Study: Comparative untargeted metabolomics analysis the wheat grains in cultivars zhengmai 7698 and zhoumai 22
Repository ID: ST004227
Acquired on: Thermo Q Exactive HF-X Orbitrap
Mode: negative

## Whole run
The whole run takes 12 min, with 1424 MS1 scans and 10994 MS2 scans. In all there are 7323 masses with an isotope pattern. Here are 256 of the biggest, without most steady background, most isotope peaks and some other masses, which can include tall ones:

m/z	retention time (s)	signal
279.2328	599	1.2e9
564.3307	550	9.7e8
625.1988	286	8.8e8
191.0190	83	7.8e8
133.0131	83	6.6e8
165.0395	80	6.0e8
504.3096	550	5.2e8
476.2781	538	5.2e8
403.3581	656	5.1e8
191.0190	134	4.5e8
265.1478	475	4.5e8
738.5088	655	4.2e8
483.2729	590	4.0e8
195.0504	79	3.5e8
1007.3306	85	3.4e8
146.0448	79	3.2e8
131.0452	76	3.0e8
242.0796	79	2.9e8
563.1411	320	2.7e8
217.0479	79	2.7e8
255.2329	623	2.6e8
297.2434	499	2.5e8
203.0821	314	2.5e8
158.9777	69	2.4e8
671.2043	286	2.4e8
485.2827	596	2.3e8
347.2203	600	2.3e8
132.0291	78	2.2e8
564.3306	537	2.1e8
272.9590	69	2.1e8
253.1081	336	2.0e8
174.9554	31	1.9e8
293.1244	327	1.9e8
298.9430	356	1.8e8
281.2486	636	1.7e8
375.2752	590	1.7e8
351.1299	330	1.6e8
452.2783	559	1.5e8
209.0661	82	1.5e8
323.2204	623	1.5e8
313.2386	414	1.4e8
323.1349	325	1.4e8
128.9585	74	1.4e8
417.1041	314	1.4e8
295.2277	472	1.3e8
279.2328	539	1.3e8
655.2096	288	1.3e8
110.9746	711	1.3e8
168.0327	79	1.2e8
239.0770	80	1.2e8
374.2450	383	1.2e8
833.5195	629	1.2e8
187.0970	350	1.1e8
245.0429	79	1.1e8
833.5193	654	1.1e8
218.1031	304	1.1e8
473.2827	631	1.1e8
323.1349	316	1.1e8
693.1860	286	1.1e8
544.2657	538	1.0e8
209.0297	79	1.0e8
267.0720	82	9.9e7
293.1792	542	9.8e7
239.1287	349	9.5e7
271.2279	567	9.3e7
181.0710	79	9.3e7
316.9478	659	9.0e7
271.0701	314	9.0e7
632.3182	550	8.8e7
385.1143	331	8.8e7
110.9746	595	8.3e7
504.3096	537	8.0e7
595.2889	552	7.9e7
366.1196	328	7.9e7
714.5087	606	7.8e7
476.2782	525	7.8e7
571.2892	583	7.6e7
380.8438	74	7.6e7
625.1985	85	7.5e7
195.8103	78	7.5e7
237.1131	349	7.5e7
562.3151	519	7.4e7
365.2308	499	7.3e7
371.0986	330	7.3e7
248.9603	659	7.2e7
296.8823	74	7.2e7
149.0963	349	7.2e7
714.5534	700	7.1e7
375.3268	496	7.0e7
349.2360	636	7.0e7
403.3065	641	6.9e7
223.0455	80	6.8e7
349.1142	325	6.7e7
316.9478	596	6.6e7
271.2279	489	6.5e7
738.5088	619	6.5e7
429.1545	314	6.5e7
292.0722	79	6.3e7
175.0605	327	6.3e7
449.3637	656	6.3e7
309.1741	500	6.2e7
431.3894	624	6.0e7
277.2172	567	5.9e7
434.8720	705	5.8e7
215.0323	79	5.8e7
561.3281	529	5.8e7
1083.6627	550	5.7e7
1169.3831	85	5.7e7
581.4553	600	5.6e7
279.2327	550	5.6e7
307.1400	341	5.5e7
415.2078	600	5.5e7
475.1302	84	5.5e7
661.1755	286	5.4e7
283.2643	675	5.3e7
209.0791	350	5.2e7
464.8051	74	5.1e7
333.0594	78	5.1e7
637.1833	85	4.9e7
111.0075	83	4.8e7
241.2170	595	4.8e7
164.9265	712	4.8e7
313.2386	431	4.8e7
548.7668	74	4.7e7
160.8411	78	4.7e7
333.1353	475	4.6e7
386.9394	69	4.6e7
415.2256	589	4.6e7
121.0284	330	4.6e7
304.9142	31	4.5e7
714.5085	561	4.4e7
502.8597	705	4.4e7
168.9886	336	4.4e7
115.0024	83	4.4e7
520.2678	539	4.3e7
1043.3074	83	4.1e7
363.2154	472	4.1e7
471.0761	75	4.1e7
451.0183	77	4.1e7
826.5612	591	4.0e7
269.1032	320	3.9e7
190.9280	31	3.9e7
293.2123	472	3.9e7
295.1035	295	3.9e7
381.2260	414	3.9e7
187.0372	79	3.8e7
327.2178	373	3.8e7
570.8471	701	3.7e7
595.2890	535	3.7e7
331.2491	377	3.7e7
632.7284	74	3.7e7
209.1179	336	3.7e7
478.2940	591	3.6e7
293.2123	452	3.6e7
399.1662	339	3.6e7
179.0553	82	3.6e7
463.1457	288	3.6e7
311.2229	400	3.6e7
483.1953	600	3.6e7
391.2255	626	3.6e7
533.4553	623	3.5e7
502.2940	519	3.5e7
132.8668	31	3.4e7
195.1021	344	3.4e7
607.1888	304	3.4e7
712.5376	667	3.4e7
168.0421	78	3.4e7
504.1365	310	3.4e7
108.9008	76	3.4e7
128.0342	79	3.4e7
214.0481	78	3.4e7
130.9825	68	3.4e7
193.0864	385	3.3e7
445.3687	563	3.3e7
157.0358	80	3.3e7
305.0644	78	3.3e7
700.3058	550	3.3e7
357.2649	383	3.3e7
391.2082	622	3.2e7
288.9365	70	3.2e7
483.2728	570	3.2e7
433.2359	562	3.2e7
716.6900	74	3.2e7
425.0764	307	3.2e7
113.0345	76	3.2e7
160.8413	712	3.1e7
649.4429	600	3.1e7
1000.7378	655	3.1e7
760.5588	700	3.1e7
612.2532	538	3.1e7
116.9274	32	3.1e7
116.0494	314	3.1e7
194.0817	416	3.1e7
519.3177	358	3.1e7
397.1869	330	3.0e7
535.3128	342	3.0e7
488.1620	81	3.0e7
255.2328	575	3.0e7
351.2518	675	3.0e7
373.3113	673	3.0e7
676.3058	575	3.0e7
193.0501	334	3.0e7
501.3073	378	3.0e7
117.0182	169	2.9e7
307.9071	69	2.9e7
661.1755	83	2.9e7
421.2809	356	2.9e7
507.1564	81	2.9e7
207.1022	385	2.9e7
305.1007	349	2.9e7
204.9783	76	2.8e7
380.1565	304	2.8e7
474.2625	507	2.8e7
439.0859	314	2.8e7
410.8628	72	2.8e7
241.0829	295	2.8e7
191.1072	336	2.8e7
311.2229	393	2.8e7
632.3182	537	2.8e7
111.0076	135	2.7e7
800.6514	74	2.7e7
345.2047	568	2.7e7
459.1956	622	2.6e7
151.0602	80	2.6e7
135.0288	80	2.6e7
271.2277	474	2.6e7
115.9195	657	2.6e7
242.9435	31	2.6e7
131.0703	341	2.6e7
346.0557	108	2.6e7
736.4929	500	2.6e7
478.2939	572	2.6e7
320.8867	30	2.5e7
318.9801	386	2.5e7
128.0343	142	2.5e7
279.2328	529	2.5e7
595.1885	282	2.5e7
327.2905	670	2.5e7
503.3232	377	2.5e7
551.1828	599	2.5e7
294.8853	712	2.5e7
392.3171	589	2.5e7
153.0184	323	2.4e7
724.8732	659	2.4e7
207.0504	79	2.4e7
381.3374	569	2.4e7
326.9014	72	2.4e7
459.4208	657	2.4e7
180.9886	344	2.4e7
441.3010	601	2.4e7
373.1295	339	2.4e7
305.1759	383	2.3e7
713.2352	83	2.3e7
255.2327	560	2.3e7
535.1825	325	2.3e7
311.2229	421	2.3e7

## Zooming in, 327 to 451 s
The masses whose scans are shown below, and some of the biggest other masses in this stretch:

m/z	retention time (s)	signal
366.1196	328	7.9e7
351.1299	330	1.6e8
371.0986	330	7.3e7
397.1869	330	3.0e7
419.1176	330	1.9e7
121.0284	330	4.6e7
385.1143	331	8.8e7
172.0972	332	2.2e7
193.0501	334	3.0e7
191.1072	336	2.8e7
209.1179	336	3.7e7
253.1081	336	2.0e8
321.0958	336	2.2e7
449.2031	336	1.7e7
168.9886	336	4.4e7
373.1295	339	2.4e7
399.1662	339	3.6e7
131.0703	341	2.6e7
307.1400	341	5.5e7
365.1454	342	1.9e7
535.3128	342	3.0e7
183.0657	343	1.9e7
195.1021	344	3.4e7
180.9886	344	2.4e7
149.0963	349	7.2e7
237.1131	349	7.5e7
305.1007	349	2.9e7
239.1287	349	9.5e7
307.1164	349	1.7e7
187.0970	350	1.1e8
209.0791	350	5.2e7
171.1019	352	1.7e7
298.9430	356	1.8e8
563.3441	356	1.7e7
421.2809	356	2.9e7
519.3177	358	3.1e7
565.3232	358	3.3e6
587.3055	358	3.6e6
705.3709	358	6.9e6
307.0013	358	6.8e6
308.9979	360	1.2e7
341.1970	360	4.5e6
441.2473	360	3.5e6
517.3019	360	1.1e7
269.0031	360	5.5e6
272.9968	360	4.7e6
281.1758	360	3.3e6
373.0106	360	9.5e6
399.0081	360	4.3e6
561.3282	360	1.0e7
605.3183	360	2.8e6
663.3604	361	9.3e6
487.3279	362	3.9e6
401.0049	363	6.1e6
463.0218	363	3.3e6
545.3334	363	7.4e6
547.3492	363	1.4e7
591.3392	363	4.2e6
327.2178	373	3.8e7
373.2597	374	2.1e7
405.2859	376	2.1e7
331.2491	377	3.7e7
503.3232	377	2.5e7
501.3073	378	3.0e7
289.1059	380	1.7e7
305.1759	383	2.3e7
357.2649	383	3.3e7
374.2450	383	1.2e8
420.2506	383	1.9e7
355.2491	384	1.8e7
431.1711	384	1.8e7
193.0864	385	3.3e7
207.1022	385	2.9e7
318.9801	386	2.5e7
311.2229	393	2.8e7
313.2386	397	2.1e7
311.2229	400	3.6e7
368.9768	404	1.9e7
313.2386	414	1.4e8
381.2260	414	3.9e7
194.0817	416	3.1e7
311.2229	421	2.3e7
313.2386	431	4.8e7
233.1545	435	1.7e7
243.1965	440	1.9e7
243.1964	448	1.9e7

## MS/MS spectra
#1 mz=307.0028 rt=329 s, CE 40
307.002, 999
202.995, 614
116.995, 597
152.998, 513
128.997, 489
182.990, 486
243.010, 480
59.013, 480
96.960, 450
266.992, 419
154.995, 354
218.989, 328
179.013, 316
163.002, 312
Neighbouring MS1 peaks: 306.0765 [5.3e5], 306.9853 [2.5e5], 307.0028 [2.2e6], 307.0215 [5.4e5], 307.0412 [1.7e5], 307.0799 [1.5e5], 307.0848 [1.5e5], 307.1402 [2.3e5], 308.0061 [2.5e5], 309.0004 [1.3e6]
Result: The ion at 152.998 would be the monomer if this is a proton-bound dimer.

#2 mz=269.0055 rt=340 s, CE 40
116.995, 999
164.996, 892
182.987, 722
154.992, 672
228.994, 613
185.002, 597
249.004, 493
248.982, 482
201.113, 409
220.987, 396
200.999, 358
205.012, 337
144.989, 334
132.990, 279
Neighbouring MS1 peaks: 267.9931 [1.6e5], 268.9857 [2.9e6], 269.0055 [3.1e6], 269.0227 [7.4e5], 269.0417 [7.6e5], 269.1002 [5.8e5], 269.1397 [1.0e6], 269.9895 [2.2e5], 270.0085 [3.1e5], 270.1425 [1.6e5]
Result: Best ion formula, uncertain: C7H4F7O3-. A better scan would help confirm this. The spectrum may be mixed.
Assigned peaks: 116.995 C5F3-; 132.990 C5F3O-; 182.987 C3HF6O2- (loss of C4H3FO)

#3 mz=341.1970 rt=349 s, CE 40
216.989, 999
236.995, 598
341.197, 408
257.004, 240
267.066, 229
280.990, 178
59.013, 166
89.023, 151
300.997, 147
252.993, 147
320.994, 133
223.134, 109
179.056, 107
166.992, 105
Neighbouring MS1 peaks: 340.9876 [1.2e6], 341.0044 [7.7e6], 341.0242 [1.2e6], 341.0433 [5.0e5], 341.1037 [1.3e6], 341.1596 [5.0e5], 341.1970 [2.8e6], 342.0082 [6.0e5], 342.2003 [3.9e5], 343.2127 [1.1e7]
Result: Unknown. The spectrum may be mixed.

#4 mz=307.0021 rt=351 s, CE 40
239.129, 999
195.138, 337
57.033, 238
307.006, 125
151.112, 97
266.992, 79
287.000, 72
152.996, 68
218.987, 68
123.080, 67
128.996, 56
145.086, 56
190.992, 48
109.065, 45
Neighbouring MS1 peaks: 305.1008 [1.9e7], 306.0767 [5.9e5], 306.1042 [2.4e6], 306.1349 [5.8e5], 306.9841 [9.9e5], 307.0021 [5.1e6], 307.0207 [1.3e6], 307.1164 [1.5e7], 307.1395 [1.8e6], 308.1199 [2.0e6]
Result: Not annotated. The spectrum may be mixed.

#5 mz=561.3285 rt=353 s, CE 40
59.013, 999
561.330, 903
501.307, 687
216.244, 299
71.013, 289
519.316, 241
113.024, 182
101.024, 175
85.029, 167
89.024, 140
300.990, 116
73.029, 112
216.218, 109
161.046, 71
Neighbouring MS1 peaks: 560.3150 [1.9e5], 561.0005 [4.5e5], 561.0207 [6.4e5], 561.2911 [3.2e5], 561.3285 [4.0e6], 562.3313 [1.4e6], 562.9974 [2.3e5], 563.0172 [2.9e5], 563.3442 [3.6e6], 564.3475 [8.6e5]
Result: No annotation.

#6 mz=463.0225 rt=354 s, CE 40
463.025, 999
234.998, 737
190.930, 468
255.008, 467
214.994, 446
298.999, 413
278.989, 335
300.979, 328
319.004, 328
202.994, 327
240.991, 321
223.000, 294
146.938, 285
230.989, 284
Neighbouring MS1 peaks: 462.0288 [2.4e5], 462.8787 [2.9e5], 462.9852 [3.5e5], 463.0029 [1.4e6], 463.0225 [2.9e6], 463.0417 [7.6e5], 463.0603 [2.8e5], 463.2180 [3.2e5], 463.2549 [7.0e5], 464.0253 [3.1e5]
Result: Unknown. The spectrum may be mixed.

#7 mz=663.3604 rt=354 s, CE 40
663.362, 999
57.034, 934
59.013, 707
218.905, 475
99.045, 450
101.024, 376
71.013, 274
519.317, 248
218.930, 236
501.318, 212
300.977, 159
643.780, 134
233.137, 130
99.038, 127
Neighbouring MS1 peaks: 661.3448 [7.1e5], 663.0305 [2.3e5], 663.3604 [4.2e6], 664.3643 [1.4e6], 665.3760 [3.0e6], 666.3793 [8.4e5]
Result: No confident match or formula.

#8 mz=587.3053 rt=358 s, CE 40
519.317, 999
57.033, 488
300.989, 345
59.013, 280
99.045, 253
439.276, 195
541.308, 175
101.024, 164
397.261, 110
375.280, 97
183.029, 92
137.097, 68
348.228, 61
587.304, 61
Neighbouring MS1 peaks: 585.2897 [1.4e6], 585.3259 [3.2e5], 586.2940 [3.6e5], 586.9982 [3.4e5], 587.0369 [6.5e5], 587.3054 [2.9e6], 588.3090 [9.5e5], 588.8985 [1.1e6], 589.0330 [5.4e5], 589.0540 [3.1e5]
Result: Best ion formula, uncertain: C27H48NaO12-. This ion alone may not settle the call.

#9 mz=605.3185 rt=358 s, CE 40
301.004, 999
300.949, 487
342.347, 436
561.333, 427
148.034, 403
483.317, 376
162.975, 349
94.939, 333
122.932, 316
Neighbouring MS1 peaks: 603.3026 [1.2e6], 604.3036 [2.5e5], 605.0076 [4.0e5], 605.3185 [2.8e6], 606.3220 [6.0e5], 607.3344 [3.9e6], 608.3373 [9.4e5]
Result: Best ion formula, uncertain: C29H49O13-. This ion alone may not settle the call.

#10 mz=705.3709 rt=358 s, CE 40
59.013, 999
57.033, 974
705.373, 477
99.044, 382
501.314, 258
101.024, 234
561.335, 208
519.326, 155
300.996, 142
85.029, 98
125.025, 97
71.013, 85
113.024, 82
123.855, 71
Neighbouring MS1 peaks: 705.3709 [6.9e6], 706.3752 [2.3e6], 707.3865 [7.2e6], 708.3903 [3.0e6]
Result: Ranked ion formulas (unconfirmed): C35H53N4O11- 0.10.

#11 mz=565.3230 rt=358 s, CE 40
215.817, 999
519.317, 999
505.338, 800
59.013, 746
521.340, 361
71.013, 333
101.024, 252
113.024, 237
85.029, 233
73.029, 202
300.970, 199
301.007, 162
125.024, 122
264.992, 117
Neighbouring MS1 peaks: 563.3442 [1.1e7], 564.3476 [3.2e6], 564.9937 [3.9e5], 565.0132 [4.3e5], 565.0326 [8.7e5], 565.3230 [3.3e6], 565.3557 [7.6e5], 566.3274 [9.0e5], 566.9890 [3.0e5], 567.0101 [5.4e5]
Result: Best ion formula, uncertain: C27H49O12-. This ion alone may not settle the call.

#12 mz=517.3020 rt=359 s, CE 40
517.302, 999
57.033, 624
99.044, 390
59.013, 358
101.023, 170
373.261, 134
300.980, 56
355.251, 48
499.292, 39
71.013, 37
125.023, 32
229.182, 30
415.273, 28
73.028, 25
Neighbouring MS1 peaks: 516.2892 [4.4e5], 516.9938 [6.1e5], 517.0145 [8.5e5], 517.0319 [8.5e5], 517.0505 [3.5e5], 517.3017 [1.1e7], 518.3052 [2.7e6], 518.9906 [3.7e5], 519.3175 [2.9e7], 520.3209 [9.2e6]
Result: Ranked ion formulas (unconfirmed): C27H41N4O6- 0.10.

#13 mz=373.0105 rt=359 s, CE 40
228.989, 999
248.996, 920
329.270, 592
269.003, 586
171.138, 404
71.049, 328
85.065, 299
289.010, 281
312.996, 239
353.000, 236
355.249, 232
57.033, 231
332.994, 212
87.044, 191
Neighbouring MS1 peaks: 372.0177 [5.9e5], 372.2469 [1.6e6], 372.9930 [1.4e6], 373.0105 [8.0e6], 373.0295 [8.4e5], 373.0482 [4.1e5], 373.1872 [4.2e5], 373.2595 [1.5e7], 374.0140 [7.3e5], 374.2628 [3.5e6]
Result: No annotation. The spectrum may be mixed.

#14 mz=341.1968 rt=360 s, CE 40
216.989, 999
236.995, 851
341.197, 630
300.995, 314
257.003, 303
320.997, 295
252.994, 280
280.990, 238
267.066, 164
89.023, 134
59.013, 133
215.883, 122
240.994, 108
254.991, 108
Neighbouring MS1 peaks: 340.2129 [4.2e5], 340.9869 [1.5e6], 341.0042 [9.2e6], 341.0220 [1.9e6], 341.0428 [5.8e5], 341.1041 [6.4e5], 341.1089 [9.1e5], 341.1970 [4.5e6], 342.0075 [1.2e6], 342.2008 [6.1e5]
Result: Unassigned. The spectrum may be mixed.

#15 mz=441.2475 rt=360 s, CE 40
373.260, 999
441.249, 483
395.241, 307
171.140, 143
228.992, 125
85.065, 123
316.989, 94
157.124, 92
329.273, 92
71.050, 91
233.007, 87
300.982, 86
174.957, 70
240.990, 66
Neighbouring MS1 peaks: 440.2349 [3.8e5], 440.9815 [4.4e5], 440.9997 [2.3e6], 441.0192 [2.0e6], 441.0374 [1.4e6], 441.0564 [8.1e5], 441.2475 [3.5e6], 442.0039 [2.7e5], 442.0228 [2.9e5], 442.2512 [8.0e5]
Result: Unassigned. The spectrum may be mixed.

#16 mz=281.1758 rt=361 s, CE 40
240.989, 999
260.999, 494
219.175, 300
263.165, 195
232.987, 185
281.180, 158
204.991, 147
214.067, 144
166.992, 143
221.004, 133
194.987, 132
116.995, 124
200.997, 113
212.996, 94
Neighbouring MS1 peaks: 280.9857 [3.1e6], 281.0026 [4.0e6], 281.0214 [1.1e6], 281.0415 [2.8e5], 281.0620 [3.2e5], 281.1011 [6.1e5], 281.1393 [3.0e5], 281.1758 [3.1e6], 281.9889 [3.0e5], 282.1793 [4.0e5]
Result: Likely formula C16H26O4 ([M-H]-, ion C16H25O4-). Much of the strong signal is not assigned to this ion. The spectrum may be mixed.

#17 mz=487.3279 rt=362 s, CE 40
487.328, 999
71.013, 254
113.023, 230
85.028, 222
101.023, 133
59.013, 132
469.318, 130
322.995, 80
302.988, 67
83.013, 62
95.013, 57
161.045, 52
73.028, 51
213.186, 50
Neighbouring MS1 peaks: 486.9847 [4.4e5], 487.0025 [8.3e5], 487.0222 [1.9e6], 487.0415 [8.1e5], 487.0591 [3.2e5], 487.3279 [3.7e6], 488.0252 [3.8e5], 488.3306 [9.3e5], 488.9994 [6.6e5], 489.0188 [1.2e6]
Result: Ranked ion formulas (unconfirmed): C27H43N4O4- 0.23. The spectrum may be mixed.

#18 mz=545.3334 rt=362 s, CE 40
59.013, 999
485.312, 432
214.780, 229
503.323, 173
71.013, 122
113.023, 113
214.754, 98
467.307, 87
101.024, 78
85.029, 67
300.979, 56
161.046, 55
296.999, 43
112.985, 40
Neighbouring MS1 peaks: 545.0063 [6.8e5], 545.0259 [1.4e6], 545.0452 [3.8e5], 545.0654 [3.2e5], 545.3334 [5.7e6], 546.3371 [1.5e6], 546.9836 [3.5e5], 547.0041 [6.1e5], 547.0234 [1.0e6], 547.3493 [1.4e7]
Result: Best ion formula, uncertain: C28H49O10-. A better scan would help confirm this.
Assigned peaks: 59.013 C2H3O2-; 71.013 C3H3O2-; 85.029 C4H5O2-; 101.024 C4H5O3-; 113.023 C5H5O3-

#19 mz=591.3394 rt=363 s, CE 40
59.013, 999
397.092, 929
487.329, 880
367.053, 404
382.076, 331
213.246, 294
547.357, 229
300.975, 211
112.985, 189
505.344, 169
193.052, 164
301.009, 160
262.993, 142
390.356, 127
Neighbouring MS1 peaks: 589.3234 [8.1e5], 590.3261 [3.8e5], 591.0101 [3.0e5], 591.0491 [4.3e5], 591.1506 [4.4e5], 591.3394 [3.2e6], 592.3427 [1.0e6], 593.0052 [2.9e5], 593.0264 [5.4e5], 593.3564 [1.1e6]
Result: Best ion formula, uncertain: C29H51O12-. A better scan would help confirm this. Much of the strong signal is not assigned to this ion.

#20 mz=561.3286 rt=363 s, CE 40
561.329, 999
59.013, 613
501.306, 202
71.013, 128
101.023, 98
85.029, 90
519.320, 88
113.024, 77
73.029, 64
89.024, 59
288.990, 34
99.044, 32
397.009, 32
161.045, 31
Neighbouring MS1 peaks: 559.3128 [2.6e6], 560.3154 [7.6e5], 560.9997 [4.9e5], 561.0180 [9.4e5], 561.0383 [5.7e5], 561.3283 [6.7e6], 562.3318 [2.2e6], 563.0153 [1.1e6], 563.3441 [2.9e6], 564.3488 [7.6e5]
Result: Ranked ion formulas (unconfirmed): C29H45N4O7- 0.10.

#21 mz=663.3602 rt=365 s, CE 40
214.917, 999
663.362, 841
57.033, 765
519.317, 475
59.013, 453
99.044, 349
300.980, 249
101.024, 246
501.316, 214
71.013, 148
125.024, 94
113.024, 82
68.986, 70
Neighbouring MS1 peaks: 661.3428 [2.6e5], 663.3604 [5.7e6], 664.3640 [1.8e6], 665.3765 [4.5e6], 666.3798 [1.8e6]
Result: Unknown.

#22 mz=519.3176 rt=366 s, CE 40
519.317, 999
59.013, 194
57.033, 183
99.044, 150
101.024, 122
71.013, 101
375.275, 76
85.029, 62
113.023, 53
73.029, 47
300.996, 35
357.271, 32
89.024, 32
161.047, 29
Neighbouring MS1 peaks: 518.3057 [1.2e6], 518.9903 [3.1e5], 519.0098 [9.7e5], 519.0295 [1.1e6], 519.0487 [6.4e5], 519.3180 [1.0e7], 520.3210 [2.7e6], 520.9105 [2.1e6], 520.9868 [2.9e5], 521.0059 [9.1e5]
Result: Comes out with scan 11, and the two masses fit one molecule, C26H48O10, as [M+HCOO]- there and [M-H]- here. Without that clue: Not annotated.

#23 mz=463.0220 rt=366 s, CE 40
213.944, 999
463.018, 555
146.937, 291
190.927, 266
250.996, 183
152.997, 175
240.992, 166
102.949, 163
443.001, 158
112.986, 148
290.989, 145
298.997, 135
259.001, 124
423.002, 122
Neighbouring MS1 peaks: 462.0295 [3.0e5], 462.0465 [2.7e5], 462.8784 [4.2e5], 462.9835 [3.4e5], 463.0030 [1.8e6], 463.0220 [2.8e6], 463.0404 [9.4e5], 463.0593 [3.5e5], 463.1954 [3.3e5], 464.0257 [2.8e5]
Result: No annotation. The spectrum may be mixed.

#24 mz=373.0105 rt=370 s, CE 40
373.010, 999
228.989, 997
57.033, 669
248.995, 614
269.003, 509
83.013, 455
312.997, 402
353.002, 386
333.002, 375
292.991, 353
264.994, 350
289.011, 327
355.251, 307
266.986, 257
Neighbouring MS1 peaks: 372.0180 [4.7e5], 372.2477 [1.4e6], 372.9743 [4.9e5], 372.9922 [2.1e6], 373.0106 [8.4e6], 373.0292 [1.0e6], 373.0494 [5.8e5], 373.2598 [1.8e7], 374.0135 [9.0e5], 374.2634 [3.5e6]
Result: Neutral losses: HF to 353.002. The spectrum may be mixed.

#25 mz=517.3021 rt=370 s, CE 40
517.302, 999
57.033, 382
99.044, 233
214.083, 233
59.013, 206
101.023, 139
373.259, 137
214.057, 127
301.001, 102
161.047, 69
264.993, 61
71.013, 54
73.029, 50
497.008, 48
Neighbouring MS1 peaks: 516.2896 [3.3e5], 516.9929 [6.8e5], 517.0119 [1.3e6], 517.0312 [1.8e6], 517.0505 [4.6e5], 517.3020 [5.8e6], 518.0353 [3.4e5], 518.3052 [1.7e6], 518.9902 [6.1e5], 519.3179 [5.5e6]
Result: Not annotated.

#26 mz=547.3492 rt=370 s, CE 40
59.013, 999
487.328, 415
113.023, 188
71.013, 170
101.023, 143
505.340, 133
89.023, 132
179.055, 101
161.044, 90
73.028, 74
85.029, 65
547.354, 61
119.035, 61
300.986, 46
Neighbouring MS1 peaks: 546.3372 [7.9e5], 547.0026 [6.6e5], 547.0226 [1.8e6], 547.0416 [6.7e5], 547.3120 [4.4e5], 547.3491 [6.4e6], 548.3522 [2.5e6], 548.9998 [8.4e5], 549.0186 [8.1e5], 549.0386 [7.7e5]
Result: Ranked ion formulas (unconfirmed): C29H47N4O6- 0.10.

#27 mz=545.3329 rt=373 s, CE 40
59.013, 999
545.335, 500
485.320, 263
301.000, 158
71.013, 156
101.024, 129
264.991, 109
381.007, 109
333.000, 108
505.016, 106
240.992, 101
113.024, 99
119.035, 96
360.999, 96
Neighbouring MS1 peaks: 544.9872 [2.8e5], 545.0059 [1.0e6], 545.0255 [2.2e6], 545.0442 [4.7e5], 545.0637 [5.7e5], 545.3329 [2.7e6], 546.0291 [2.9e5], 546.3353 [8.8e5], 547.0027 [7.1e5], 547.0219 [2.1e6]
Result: Unassigned. The spectrum may be mixed.

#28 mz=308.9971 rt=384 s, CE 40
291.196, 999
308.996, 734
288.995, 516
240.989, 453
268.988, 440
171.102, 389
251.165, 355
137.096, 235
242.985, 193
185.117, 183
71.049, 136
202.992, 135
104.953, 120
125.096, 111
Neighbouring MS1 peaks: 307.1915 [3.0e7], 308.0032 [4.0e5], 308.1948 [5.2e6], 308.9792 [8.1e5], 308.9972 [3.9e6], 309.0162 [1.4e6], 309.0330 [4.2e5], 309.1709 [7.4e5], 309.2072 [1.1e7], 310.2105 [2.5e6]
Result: Best ion formula, uncertain: C12H3F6O3-. The spectrum may be mixed.

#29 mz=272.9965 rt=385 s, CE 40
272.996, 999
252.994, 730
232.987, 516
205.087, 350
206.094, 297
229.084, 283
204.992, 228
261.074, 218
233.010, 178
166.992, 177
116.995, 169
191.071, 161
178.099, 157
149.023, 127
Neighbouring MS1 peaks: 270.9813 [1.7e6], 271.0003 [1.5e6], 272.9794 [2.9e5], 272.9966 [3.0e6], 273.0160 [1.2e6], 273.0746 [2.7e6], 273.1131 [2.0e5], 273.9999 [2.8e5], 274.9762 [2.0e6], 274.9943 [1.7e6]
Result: Unassigned. The spectrum may be mixed.

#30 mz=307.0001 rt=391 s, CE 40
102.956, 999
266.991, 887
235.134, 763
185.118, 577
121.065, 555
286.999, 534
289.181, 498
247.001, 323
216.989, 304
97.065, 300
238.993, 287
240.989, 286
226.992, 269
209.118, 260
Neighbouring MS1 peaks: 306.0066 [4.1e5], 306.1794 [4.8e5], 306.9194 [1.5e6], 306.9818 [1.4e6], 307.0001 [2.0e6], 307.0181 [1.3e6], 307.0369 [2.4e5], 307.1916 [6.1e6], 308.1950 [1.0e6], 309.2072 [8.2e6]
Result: Unknown. The spectrum may be mixed.

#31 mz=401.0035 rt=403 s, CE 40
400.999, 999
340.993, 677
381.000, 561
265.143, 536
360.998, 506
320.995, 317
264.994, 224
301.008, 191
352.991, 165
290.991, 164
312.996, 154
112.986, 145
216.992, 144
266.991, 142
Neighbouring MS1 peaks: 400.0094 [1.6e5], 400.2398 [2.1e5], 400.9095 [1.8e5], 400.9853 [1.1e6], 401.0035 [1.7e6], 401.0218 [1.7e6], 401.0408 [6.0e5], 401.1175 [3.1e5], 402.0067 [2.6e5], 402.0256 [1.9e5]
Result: Unassigned. The spectrum may be mixed.

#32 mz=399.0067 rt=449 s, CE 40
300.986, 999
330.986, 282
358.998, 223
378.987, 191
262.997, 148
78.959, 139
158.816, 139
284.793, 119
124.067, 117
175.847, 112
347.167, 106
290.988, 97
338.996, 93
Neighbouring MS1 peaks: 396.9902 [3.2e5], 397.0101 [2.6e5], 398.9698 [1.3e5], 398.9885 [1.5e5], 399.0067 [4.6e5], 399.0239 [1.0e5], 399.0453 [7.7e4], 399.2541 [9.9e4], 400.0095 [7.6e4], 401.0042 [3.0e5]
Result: Ranked ion formulas (unconfirmed): C15H12ClN2O7S- 0.11. The spectrum may be mixed.

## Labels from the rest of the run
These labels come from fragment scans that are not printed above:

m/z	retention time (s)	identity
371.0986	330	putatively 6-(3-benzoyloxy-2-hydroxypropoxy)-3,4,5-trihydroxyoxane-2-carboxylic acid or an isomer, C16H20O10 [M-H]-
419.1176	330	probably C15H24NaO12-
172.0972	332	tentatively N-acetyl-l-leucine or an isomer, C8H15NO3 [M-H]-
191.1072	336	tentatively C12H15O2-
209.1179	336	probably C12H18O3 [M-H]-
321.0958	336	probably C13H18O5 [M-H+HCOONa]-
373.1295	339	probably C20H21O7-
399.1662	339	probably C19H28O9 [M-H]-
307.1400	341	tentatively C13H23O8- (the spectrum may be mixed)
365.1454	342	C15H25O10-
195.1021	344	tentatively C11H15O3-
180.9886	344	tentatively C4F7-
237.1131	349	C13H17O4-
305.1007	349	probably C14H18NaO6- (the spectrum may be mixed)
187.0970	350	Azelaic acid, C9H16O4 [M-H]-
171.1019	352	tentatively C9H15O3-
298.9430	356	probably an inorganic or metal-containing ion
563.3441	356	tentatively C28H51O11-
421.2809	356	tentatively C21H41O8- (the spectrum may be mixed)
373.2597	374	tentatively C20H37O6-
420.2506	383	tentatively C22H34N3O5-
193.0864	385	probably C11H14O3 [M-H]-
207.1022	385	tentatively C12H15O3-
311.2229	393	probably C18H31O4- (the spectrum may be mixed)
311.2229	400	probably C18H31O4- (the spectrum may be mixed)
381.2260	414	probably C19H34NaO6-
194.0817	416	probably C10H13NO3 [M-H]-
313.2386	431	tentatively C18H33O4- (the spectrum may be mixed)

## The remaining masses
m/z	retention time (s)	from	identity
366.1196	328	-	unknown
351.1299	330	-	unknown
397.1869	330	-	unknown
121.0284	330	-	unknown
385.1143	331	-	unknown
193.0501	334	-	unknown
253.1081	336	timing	probably [M-H]- of the molecule that gives 321.0958 (C13H18O5)
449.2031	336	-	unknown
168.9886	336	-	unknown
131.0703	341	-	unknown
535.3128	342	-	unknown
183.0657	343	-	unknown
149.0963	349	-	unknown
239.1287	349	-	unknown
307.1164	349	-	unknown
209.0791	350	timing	probably [M+Na-2H]- of the molecule that gives 187.0970 (Azelaic acid)
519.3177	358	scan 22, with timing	probably [M-H]- of the molecule that gives 565.3232 (tentatively C26H48O10)
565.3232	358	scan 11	tentatively C27H49O12-, which with 519.3177 and 587.3055 fits [M+HCOO]- of C26H48O10
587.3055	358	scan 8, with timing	probably [M-H+HCOONa]- of the molecule that gives 565.3232 (tentatively C26H48O10)
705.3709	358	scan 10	unknown
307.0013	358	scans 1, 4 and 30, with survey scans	probably an isotope peak of 305.0030
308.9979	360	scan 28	tentatively C12H3F6O3- (the spectrum may be mixed)
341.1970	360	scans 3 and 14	unknown
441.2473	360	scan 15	unknown
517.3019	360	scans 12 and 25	unknown
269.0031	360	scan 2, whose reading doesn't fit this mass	unknown
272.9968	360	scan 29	unknown
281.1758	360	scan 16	probably C16H26O4 [M-H]- (the spectrum may be mixed)
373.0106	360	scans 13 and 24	unknown
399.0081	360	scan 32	unknown
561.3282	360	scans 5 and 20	unknown
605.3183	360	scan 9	tentatively C29H49O13-
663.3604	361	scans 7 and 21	unknown
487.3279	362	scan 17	unknown
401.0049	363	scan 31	unknown
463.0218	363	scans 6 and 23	unknown
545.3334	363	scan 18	tentatively C28H49O10-
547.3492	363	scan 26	unknown
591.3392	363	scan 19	tentatively C29H51O12- (the spectrum may be mixed)
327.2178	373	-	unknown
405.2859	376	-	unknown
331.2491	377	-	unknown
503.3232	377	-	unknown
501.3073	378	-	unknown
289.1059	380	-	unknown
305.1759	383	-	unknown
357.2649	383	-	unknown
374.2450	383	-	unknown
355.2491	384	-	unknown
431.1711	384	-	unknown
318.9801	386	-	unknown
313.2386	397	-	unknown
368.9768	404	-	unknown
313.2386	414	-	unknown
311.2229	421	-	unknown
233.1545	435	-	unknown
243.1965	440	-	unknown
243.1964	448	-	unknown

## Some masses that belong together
- At 336 s, 2 masses probably come from one molecule, C13H18O5: 321.0958 [M-H+HCOONa]- and 253.1081 [M-H]-.
- At 350 s, 2 masses probably come from one molecule, Azelaic acid (C9H16O4): 187.0970 [M-H]- and 209.0791 [M+Na-2H]-.
- At 358 s, 3 masses probably come from one molecule, C26H48O10: 565.3232 [M+HCOO]-, 519.3177 [M-H]- and 587.3055 [M-H+HCOONa]-.